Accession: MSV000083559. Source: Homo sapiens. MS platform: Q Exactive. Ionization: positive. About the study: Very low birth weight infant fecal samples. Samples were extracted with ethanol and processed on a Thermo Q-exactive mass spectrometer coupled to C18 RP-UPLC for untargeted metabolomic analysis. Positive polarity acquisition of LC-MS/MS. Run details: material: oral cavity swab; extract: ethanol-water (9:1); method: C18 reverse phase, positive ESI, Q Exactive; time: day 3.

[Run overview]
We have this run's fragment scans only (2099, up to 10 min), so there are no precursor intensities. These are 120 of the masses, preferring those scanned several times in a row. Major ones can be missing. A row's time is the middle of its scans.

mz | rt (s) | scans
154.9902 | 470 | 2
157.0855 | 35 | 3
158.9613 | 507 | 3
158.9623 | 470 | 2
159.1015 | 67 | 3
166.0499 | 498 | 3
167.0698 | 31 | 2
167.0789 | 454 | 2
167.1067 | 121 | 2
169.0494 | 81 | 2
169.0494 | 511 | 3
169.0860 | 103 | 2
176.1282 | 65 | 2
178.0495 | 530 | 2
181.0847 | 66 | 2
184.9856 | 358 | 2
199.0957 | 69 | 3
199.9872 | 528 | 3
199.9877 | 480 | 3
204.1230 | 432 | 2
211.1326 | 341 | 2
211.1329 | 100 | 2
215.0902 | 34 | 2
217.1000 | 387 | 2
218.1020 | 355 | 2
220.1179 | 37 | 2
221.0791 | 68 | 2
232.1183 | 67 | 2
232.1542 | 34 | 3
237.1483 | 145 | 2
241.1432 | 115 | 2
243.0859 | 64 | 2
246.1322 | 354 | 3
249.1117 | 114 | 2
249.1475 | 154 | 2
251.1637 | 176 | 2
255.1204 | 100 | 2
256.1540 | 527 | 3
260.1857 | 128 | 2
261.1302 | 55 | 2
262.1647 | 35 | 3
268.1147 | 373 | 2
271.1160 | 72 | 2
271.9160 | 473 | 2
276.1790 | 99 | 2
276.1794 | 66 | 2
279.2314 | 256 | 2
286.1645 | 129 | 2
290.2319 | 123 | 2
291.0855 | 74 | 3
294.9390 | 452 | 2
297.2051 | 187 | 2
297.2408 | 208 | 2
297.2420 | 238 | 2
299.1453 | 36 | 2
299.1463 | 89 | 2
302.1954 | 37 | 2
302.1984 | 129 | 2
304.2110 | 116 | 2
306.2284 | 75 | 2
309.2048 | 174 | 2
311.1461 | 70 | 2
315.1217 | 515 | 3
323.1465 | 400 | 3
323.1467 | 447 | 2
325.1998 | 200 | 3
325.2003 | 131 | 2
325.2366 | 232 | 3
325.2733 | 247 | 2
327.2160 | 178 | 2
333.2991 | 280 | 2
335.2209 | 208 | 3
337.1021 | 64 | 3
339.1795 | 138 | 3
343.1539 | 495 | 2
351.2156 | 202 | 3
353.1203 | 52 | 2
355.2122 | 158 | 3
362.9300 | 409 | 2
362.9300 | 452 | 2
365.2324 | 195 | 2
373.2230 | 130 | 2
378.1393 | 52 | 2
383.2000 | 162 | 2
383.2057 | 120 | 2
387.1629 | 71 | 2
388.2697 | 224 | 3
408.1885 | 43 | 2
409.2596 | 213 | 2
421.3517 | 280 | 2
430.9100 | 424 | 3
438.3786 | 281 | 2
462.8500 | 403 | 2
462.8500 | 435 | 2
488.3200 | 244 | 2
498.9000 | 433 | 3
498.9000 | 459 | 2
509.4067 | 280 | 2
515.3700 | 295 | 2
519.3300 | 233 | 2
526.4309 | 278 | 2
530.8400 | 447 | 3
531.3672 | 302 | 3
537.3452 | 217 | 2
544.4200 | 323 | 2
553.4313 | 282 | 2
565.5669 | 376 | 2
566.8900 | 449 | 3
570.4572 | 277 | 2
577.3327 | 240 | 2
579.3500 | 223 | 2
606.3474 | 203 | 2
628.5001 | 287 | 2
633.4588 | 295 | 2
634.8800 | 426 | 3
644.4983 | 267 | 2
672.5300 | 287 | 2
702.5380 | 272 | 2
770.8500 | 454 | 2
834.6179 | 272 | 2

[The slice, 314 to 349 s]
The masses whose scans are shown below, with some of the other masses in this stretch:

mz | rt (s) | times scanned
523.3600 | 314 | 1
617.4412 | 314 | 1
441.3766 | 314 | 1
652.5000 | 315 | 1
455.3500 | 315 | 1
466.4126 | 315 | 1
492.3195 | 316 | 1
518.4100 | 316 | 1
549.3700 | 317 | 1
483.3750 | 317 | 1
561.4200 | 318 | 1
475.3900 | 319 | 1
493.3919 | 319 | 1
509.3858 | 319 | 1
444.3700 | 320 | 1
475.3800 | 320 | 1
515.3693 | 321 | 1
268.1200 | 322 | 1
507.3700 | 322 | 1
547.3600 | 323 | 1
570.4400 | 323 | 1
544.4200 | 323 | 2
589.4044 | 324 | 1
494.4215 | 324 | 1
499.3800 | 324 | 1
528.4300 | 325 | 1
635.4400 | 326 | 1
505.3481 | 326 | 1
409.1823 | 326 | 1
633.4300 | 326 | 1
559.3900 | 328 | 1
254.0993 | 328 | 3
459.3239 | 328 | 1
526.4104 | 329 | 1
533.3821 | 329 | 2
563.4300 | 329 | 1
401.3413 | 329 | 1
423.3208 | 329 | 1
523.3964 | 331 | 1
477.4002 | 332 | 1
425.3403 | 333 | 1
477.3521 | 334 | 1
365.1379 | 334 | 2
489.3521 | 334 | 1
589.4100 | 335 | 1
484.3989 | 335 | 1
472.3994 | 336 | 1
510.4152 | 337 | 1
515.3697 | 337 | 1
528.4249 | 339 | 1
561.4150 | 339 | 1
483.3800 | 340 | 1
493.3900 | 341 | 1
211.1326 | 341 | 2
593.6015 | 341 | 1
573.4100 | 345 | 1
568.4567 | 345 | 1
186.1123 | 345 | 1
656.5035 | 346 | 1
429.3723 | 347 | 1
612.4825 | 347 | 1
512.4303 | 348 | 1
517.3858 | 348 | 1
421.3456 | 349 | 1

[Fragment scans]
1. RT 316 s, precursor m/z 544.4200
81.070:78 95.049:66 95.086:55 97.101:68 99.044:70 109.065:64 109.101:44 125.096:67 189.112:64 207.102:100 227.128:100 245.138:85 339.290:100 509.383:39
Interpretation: Tentative composition C30H58NO7+.
Assigned peaks: 509.383 C30H53O6+ (loss of H2O + NH3) | 339.290 C21H39O3+ | 245.138 C12H21O5+ | 227.128 C12H19O4+ | 207.102 C12H15O3+ | 189.112 C9H17O4+ | 109.101 C8H13+ | 109.065 C7H9O+ | 99.044 C5H7O2+ | 97.101 C7H13+ | 95.086 C7H11+ | 95.049 C6H7O+ | 81.070 C6H9+

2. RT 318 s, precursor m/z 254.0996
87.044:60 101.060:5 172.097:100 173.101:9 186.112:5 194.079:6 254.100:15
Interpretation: [M+Na]+ of C10H17NO5; best candidate, uncertain: 2-[acetyl(2-acetyloxyethyl)amino]ethyl acetate, CC(=O)OCCN(CCOC(C)=O)C(C)=O. Class: Carboxylic acids and derivatives.
Ranked candidates for C10H17NO5 [M+Na]+: 2-[acetyl(2-acetyloxyethyl)amino]ethyl acetate, CC(=O)OCCN(CCOC(C)=O)C(C)=O, p=65% | other, p=35%
Assigned peaks: 254.100 precursor | 194.079 C8H13NNaO3+ (loss of C2H4O2) | 186.112 C9H16NO3+ (loss of CHNaO2) | 172.097 C8H14NO3+ (loss of C2H3NaO2) | 101.060 C5H9O2+ (loss of C5H8NNaO3) | 87.044 C4H7O2+ (loss of C6H10NNaO3)

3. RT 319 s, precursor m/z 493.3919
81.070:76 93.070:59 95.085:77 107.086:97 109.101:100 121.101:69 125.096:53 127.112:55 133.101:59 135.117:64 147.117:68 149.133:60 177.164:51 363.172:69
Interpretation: Ion C30H53O5+, likely [M+H]+ of C30H52O5; structure open.
Assigned peaks: 177.164 C13H21+ | 149.133 C11H17+ | 147.117 C11H15+ | 135.117 C10H15+ | 127.112 C8H15O+ | 109.101 C8H13+ | 107.086 C8H11+ | 95.085 C7H11+ | 93.070 C7H9+ | 81.070 C6H9+

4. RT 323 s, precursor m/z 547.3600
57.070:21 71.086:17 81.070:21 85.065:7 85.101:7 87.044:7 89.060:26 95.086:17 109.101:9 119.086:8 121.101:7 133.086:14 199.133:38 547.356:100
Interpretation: Tentative composition C30H52NaO7+. The call may need more than this one scan.
Assigned peaks: 547.356 precursor | 199.133 C11H19O3+ | 119.086 C9H11+ | 109.101 C8H13+ | 95.086 C7H11+ | 87.044 C4H7O2+ | 85.101 C6H13+ | 85.065 C5H9O+ | 81.070 C6H9+ | 71.086 C5H11+ | 57.070 C4H9+

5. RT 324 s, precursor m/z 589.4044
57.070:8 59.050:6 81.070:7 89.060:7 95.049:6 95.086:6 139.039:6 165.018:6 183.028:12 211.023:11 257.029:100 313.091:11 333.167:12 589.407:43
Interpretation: Tentative composition C33H58NaO7+. This scan alone may not settle the call. Some main peaks are unassigned, so the spectrum may be mixed.

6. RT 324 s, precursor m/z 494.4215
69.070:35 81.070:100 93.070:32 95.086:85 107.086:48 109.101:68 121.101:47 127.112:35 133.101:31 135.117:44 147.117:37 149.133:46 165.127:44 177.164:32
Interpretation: Tentative composition C30H56NO4+.
Ranked candidates for C30H52O4 [M+NH4]+: CC(C)=CCCC(C)=CCCC(C)=CCCC(O)C1(C)CCC(C2(C)CCC(C(C)(C)O)O2)O1, p=8% | CC(C)=CCCC(C)=CCCC(C)(O)C1CCC(C2(C)CCC(C(C)(O)CCC=C(C)C)O2)O1, p=7% | other, p=85%
Assigned peaks: 177.164 C13H21+ | 165.127 C11H17O+ | 149.133 C11H17+ | 147.117 C11H15+ | 135.117 C10H15+ | 127.112 C8H15O+ | 109.101 C8H13+ | 107.086 C8H11+ | 95.086 C7H11+ | 93.070 C7H9+ | 81.070 C6H9+ | 69.070 C5H9+

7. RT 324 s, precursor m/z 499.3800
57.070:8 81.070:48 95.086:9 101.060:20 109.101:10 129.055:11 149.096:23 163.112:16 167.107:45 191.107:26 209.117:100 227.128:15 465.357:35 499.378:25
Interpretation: Tentative composition C32H51O4+. This scan alone may not settle the call.
Assigned peaks: 499.378 precursor | 227.128 C12H19O4+ | 209.117 C12H17O3+ | 191.107 C12H15O2+ | 167.107 C10H15O2+ | 163.112 C11H15O+ | 129.055 C6H9O3+ | 109.101 C8H13+ | 101.060 C5H9O2+ | 95.086 C7H11+ | 81.070 C6H9+ | 57.070 C4H9+

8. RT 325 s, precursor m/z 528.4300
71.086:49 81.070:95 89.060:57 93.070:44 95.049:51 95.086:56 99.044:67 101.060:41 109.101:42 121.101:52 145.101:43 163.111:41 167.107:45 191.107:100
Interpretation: Ion C30H58NO6+, likely [M+NH4]+ of C30H54O6; structure open. This scan alone may not settle the call.
Assigned peaks: 191.107 C12H15O2+ | 167.107 C10H15O2+ | 163.111 C11H15O+ | 145.101 C11H13+ | 109.101 C8H13+ | 101.060 C5H9O2+ | 99.044 C5H7O2+ | 95.086 C7H11+ | 95.049 C6H7O+ | 93.070 C7H9+ | 81.070 C6H9+ | 71.086 C5H11+

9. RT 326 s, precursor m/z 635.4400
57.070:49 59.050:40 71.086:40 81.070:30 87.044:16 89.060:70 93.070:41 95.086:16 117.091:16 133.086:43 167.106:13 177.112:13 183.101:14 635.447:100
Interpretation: Low-mass fragments fit 95.086 C7H11+, 93.070 C7H9+, 89.060 C4H9O2+, 87.044 C4H7O2+, 81.070 C6H9+, 71.086 C5H11+, 59.050 C3H7O+, 57.070 C4H9+. Commonly read as 89.060 (polyethylene glycol unit), though other structures fit. No formula scored well. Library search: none.

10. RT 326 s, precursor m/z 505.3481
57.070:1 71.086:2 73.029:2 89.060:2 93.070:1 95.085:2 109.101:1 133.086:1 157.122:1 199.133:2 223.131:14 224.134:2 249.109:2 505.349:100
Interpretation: Tentative composition C30H49O6+. This scan alone may not settle the call.

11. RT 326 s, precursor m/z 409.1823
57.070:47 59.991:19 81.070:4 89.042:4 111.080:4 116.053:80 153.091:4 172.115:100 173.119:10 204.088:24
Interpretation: Tentative composition C19H30NaO8+. The call may need more than this one scan. Some main peaks are unassigned, so the spectrum may be mixed.

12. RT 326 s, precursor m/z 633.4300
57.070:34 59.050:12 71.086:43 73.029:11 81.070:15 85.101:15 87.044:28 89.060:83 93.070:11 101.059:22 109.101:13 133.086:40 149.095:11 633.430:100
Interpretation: Tentative composition C32H66KO9+. Another ion of the same compound would help confirm this.
Assigned peaks: 633.430 precursor | 109.101 C8H13+ | 101.059 C5H9O2+ | 93.070 C7H9+ | 87.044 C4H7O2+ | 85.101 C6H13+ | 81.070 C6H9+ | 73.029 C3H5O2+ | 71.086 C5H11+ | 59.050 C3H7O+ | 57.070 C4H9+

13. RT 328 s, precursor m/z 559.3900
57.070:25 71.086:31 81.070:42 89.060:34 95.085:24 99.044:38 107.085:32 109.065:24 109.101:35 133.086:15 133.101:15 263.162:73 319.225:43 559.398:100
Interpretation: Low-mass fragments fit 109.101 C8H13+, 107.085 C8H11+, 95.085 C7H11+, 89.060 C4H9O2+, 81.070 C6H9+, 71.086 C5H11+, 57.070 C4H9+. Commonly read as 89.060 (polyethylene glycol unit), though other structures fit. No formula scored well. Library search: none.

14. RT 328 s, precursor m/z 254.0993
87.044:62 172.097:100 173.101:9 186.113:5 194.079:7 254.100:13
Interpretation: [M+Na]+ of C10H17NO5; best candidate, uncertain: 2-[acetyl(2-acetyloxyethyl)amino]ethyl acetate, CC(=O)OCCN(CCOC(C)=O)C(C)=O. Class: Carboxylic acids and derivatives.
Ranked candidates for C10H17NO5 [M+Na]+: 2-[acetyl(2-acetyloxyethyl)amino]ethyl acetate, CC(=O)OCCN(CCOC(C)=O)C(C)=O, p=65% | other, p=35%
Assigned peaks: 254.100 precursor | 194.079 C8H13NNaO3+ (loss of C2H4O2) | 186.113 C9H16NO3+ (loss of CHNaO2) | 172.097 C8H14NO3+ (loss of C2H3NaO2) | 87.044 C4H7O2+ (loss of C6H10NNaO3)

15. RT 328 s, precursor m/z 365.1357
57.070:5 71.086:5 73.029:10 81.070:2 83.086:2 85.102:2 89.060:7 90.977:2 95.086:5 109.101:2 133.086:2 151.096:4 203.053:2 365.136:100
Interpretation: Tentative composition C20H22NaO5+. The call may need more than this one scan.
Assigned peaks: 365.136 precursor | 151.096 C6H15O4+ | 109.101 C8H13+ | 95.086 C7H11+ | 85.102 C6H13+ | 83.086 C6H11+ | 81.070 C6H9+ | 73.029 C3H5O2+ | 71.086 C5H11+ | 57.070 C4H9+

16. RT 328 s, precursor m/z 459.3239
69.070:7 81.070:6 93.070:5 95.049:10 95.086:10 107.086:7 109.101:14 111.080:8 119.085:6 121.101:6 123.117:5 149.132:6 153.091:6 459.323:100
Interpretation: Low-mass fragments fit 123.117 C9H15+, 119.085 C9H11+, 109.101 C8H13+, 107.086 C8H11+, 95.086 C7H11+, 93.070 C7H9+, 81.070 C6H9+, 69.070 C5H9+. Ranked ion formulas (unconfirmed): C32H43O2+, score 0.41; C24H47N2O4S+, score 0.17. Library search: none.

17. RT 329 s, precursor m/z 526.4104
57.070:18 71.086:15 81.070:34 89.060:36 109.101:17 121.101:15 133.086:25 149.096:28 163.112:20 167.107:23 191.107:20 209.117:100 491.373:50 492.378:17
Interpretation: Ion C30H56NO6+, likely [M+NH4]+ of C30H52O6; structure open.
Assigned peaks: 491.373 C30H51O5+ (loss of H2O + NH3) | 209.117 C12H17O3+ | 191.107 C12H15O2+ | 167.107 C10H15O2+ | 163.112 C11H15O+ | 109.101 C8H13+ | 81.070 C6H9+ | 71.086 C5H11+ | 57.070 C4H9+

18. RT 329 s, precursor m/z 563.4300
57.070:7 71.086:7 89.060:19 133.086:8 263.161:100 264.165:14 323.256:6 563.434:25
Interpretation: Low-mass fragments fit 89.060 C4H9O2+, 71.086 C5H11+, 57.070 C4H9+. Commonly read as 89.060 (polyethylene glycol unit), though other structures fit. No formula scored well. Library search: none.

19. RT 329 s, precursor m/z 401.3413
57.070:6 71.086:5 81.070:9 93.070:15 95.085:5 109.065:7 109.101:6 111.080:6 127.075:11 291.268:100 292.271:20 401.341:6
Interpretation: Tentative composition C27H45O2+.
Assigned peaks: 401.341 precursor | 291.268 C20H35O+ (loss of C7H10O) | 127.075 C7H11O2+ | 111.080 C7H11O+ | 109.101 C8H13+ | 109.065 C7H9O+ | 95.085 C7H11+ | 93.070 C7H9+ | 81.070 C6H9+ | 71.086 C5H11+ | 57.070 C4H9+

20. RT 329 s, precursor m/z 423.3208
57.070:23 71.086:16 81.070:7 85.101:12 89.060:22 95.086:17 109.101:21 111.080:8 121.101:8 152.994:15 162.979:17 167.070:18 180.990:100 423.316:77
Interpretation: Low-mass fragments fit 109.101 C8H13+, 95.086 C7H11+, 89.060 C4H9O2+, 85.101 C6H13+, 81.070 C6H9+, 71.086 C5H11+, 57.070 C4H9+. Commonly read as 89.060 (polyethylene glycol unit), though other structures fit. No formula scored well. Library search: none.

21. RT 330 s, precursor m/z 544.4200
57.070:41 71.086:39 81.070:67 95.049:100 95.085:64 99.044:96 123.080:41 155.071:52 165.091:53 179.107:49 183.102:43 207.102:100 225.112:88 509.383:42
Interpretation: Ion C30H58NO7+, likely [M+NH4]+ of C30H54O7; structure open.
Assigned peaks: 509.383 C30H53O6+ (loss of H2O + NH3) | 225.112 C12H17O4+ | 207.102 C12H15O3+ | 183.102 C10H15O3+ | 179.107 C11H15O2+ | 165.091 C10H13O2+ | 155.071 C8H11O3+ | 99.044 C5H7O2+ | 95.085 C7H11+ | 95.049 C6H7O+ | 81.070 C6H9+ | 71.086 C5H11+ | 57.070 C4H9+

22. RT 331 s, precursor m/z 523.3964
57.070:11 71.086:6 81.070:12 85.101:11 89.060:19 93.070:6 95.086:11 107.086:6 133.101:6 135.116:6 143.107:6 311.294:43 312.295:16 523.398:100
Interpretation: Low-mass fragments fit 107.086 C8H11+, 95.086 C7H11+, 93.070 C7H9+, 89.060 C4H9O2+, 85.101 C6H13+, 81.070 C6H9+, 71.086 C5H11+, 57.070 C4H9+. Commonly read as 89.060 (polyethylene glycol unit), though other structures fit. No formula scored well. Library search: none.

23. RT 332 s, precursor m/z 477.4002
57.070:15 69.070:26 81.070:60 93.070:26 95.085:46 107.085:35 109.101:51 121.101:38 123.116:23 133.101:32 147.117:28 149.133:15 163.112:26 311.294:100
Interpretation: Low-mass fragments fit 149.133 C11H17+, 147.117 C11H15+, 109.101 C8H13+, 107.085 C8H11+, 95.085 C7H11+, 93.070 C7H9+, 81.070 C6H9+, 69.070 C5H9+, 57.070 C4H9+. No formula scored well. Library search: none.

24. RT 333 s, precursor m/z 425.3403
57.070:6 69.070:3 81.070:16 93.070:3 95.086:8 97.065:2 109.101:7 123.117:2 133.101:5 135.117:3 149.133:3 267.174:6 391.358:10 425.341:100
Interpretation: Composition C29H45O2+; not identified further. This scan alone may not settle the call.
Assigned peaks: 425.341 precursor | 267.174 C19H23O+ (loss of C10H22O) | 149.133 C11H17+ | 135.117 C10H15+ | 123.117 C9H15+ | 109.101 C8H13+ | 97.065 C6H9O+ | 95.086 C7H11+ | 93.070 C7H9+ | 81.070 C6H9+ | 69.070 C5H9+ | 57.070 C4H9+

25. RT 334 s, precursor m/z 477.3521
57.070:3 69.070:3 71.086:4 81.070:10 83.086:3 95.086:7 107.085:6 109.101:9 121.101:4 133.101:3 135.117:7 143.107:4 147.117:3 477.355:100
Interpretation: Ion C27H50NaO5+, likely [M+Na]+ of C27H50O5; structure open. This scan alone may not settle the call.
Assigned peaks: 477.355 precursor | 147.117 C11H15+ | 143.107 C8H15O2+ | 135.117 C10H15+ | 109.101 C8H13+ | 107.085 C8H11+ | 95.086 C7H11+ | 83.086 C6H11+ | 81.070 C6H9+ | 71.086 C5H11+ | 69.070 C5H9+ | 57.070 C4H9+

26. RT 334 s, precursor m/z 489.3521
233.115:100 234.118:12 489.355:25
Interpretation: Ion C28H50NaO5+, likely [M+Na]+ of C28H50O5; structure open.
Assigned peaks: 489.355 precursor | 233.115 C12H18NaO3+

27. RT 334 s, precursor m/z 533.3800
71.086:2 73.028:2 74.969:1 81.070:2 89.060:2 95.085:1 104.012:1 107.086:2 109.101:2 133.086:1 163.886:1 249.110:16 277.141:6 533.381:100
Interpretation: Comes out with scan 8, and the two masses fit one molecule, C30H54O6, as [M+NH4]+ there and [M+Na]+ here. That would make the ion C30H54NaO6+.
Assigned peaks: 533.381 precursor | 277.141 C14H22NaO4+ | 249.110 C12H18NaO4+ | 109.101 C8H13+ | 107.086 C8H11+ | 95.085 C7H11+ | 81.070 C6H9+ | 73.028 C3H5O2+ | 71.086 C5H11+

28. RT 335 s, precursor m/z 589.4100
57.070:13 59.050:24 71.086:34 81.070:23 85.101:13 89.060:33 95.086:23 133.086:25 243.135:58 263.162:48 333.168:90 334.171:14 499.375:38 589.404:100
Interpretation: Tentative composition C33H58NaO7+. This scan alone may not settle the call.
Assigned peaks: 589.404 precursor | 333.168 C17H26NaO5+ | 263.162 C14H24NaO3+ | 243.135 C14H20NaO2+ | 95.086 C7H11+ | 85.101 C6H13+ | 81.070 C6H9+ | 71.086 C5H11+ | 59.050 C3H7O+ | 57.070 C4H9+

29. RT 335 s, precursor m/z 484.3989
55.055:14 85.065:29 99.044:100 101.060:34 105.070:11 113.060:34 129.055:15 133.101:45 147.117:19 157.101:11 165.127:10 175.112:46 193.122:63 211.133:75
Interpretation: Appears at about the same time as scan 26, and the two masses fit one molecule, C28H50O5, as [M+Na]+ there and [M+NH4]+ here. That would make the ion C28H54NO5+.
Assigned peaks: 211.133 C12H19O3+ | 193.122 C12H17O2+ | 175.112 C12H15O+ | 165.127 C11H17O+ | 157.101 C12H13+ | 147.117 C11H15+ | 129.055 C6H9O3+ | 113.060 C6H9O2+ | 105.070 C8H9+ | 101.060 C5H9O2+ | 99.044 C5H7O2+ | 85.065 C5H9O+ | 55.055 C4H7+

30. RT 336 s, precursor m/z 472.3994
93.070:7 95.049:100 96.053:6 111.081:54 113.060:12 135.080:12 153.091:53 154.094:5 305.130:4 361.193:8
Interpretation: Elutes with scan 25, and together they fit one molecule, C27H50O5, as [M+Na]+ there and [M+NH4]+ here. That would make the ion C27H54NO5+.
Assigned peaks: 113.060 C6H9O2+ | 111.081 C7H11O+ | 95.049 C6H7O+ | 93.070 C7H9+

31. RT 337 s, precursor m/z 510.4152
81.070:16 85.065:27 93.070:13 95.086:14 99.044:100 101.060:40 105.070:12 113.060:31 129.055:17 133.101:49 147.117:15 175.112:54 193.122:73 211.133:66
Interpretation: Ion C30H56NO5+, likely [M+NH4]+ of C30H52O5; structure open.
Assigned peaks: 211.133 C12H19O3+ | 193.122 C12H17O2+ | 175.112 C12H15O+ | 147.117 C11H15+ | 129.055 C6H9O3+ | 113.060 C6H9O2+ | 105.070 C8H9+ | 101.060 C5H9O2+ | 99.044 C5H7O2+ | 95.086 C7H11+ | 93.070 C7H9+ | 85.065 C5H9O+ | 81.070 C6H9+

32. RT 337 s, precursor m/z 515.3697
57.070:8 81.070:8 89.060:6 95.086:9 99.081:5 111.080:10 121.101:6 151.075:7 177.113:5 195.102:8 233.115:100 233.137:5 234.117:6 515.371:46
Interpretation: Elutes with scan 31, and the two masses fit one molecule, C30H52O5, as [M+NH4]+ there and [M+Na]+ here. That would make the ion C30H52NaO5+.
Assigned peaks: 515.371 precursor | 233.137 C11H21O5+ | 233.115 C12H18NaO3+ | 195.102 C11H15O3+ | 151.075 C9H11O2+ | 111.080 C7H11O+ | 99.081 C6H11O+ | 95.086 C7H11+ | 81.070 C6H9+ | 57.070 C4H9+

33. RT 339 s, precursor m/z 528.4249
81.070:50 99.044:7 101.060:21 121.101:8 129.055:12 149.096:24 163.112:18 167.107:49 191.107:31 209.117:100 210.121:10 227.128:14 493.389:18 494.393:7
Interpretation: Ion C30H58NO6+, likely [M+NH4]+ of C30H54O6; structure open.
Assigned peaks: 493.389 C30H53O5+ (loss of H2O + NH3) | 227.128 C12H19O4+ | 209.117 C12H17O3+ | 191.107 C12H15O2+ | 167.107 C10H15O2+ | 163.112 C11H15O+ | 129.055 C6H9O3+ | 101.060 C5H9O2+ | 99.044 C5H7O2+ | 81.070 C6H9+

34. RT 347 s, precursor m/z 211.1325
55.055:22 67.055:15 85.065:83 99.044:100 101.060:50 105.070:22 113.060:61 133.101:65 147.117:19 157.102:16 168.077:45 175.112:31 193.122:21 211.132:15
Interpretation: Composition C12H19O3+; not identified further.
Assigned peaks: 211.132 precursor | 193.122 C12H17O2+ (loss of H2O) | 175.112 C12H15O+ (loss of 2 H2O) | 157.102 C12H13+ (loss of 3 H2O) | 147.117 C11H15+ (loss of CH2O2 + H2O) | 113.060 C6H9O2+ (loss of C6H10O) | 105.070 C8H9+ (loss of C4H10O3) | 101.060 C5H9O2+ (loss of C7H10O) | 99.044 C5H7O2+ (loss of C7H12O) | 85.065 C5H9O+ (loss of C7H10O2) | 67.055 C5H7+ (loss of C7H12O3) | 55.055 C4H7+ (loss of C8H12O3)

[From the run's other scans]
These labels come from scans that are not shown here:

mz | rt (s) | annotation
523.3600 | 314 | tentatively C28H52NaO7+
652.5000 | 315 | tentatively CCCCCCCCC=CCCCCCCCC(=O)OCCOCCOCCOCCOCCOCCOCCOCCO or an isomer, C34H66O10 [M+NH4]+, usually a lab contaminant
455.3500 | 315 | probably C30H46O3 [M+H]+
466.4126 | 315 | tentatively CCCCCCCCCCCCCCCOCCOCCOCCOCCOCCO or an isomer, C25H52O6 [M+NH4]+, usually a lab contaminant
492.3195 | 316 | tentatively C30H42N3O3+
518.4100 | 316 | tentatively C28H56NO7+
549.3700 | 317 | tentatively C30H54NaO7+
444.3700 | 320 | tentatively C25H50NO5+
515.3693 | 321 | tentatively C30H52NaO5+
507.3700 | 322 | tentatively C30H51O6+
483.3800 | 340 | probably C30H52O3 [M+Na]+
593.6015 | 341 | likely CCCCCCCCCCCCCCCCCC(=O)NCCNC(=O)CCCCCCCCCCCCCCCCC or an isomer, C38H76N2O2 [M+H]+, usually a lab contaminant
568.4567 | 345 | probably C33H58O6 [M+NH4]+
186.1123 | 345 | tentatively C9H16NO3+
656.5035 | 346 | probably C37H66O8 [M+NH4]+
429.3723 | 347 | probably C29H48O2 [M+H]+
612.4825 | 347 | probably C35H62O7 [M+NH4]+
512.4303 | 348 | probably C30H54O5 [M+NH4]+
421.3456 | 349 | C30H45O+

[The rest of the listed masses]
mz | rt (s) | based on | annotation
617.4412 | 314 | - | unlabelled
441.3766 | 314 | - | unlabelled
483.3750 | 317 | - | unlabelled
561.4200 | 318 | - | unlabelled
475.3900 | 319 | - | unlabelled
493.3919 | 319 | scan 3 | probably C30H52O5 [M+H]+
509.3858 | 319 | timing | probably [M+H-H2O]+ of the molecule that gives 544.4200 (C30H54O7)
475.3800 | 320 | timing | probably [M+H-H2O]+ of the molecule that gives 493.3919 (C30H52O5)
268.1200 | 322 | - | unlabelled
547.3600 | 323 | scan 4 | tentatively C30H52NaO7+
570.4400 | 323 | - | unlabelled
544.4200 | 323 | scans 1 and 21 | probably C30H54O7 [M+NH4]+
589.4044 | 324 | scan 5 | tentatively C33H58NaO7+ (the spectrum may be mixed)
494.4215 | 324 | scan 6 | tentatively C30H56NO4+
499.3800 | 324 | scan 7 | tentatively C32H51O4+
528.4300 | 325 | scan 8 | probably C30H54O6 [M+NH4]+
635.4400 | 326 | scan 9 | unlabelled
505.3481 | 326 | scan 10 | tentatively C30H49O6+
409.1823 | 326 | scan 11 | tentatively C19H30NaO8+ (the spectrum may be mixed)
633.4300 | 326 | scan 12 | tentatively C32H66KO9+
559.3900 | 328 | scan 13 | unlabelled
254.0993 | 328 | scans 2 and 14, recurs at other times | tentatively 2-[acetyl(2-acetyloxyethyl)amino]ethyl acetate, C10H17NO5 [M+Na]+, usually a lab contaminant (perhaps background, or a peak's tail)
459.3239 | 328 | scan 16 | unlabelled
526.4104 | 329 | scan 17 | probably C30H52O6 [M+NH4]+
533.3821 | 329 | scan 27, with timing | probably [M+Na]+ of the molecule that gives 528.4300 (C30H54O6)
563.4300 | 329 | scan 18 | unlabelled
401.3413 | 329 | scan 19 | tentatively C27H45O2+
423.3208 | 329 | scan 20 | unlabelled
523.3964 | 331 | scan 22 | unlabelled
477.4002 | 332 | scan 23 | unlabelled
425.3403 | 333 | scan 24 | probably C29H45O2+
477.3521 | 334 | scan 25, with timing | probably [M+Na]+ of the molecule that gives 472.3994 (C27H50O5)
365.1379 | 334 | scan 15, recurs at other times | tentatively C20H22NaO5+ (perhaps background, or a peak's tail)
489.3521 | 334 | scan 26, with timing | probably [M+Na]+ of the molecule that gives 484.3989 (C28H50O5)
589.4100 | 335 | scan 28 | tentatively C33H58NaO7+
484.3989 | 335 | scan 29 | probably C28H50O5 [M+NH4]+
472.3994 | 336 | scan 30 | probably C27H50O5 [M+NH4]+
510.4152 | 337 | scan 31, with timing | probably [M+NH4]+ of the molecule that gives 515.3697 (C30H52O5)
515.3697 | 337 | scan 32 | probably C30H52O5 [M+Na]+
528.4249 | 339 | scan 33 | probably C30H54O6 [M+NH4]+
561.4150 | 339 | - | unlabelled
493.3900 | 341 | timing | probably [M+H]+ of the molecule that gives 515.3697 (C30H52O5)
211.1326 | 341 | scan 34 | C12H19O3+
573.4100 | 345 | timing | probably [M+Na]+ of the molecule that gives 568.4567 (C33H58O6)
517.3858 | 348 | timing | probably [M+Na]+ of the molecule that gives 512.4303 (C30H54O5)

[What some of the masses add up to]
- At 319 s, 2 masses probably come from one molecule, C30H52O5: 493.3919 [M+H]+ and 475.3800 [M+H-H2O]+.
- At 323 s, 2 masses probably come from one molecule, C30H54O7: 544.4200 [M+NH4]+ and 509.3858 [M+H-H2O]+.
- At 325 s, 2 masses probably come from one molecule, C30H54O6: 528.4300 [M+NH4]+ and 533.3821 [M+Na]+.
- At 335 s, 2 masses probably come from one molecule, C28H50O5: 484.3989 [M+NH4]+ and 489.3521 [M+Na]+.
- At 336 s, 2 masses probably come from one molecule, C27H50O5: 472.3994 [M+NH4]+ and 477.3521 [M+Na]+.
- At 337 s, 3 masses probably come from one molecule, C30H52O5: 515.3697 [M+Na]+, 493.3900 [M+H]+ and 510.4152 [M+NH4]+.
- At 345 s, 2 masses probably come from one molecule, C33H58O6: 568.4567 [M+NH4]+ and 573.4100 [M+Na]+.
- At 348 s, 2 masses probably come from one molecule, C30H54O5: 512.4303 [M+NH4]+ and 517.3858 [M+Na]+.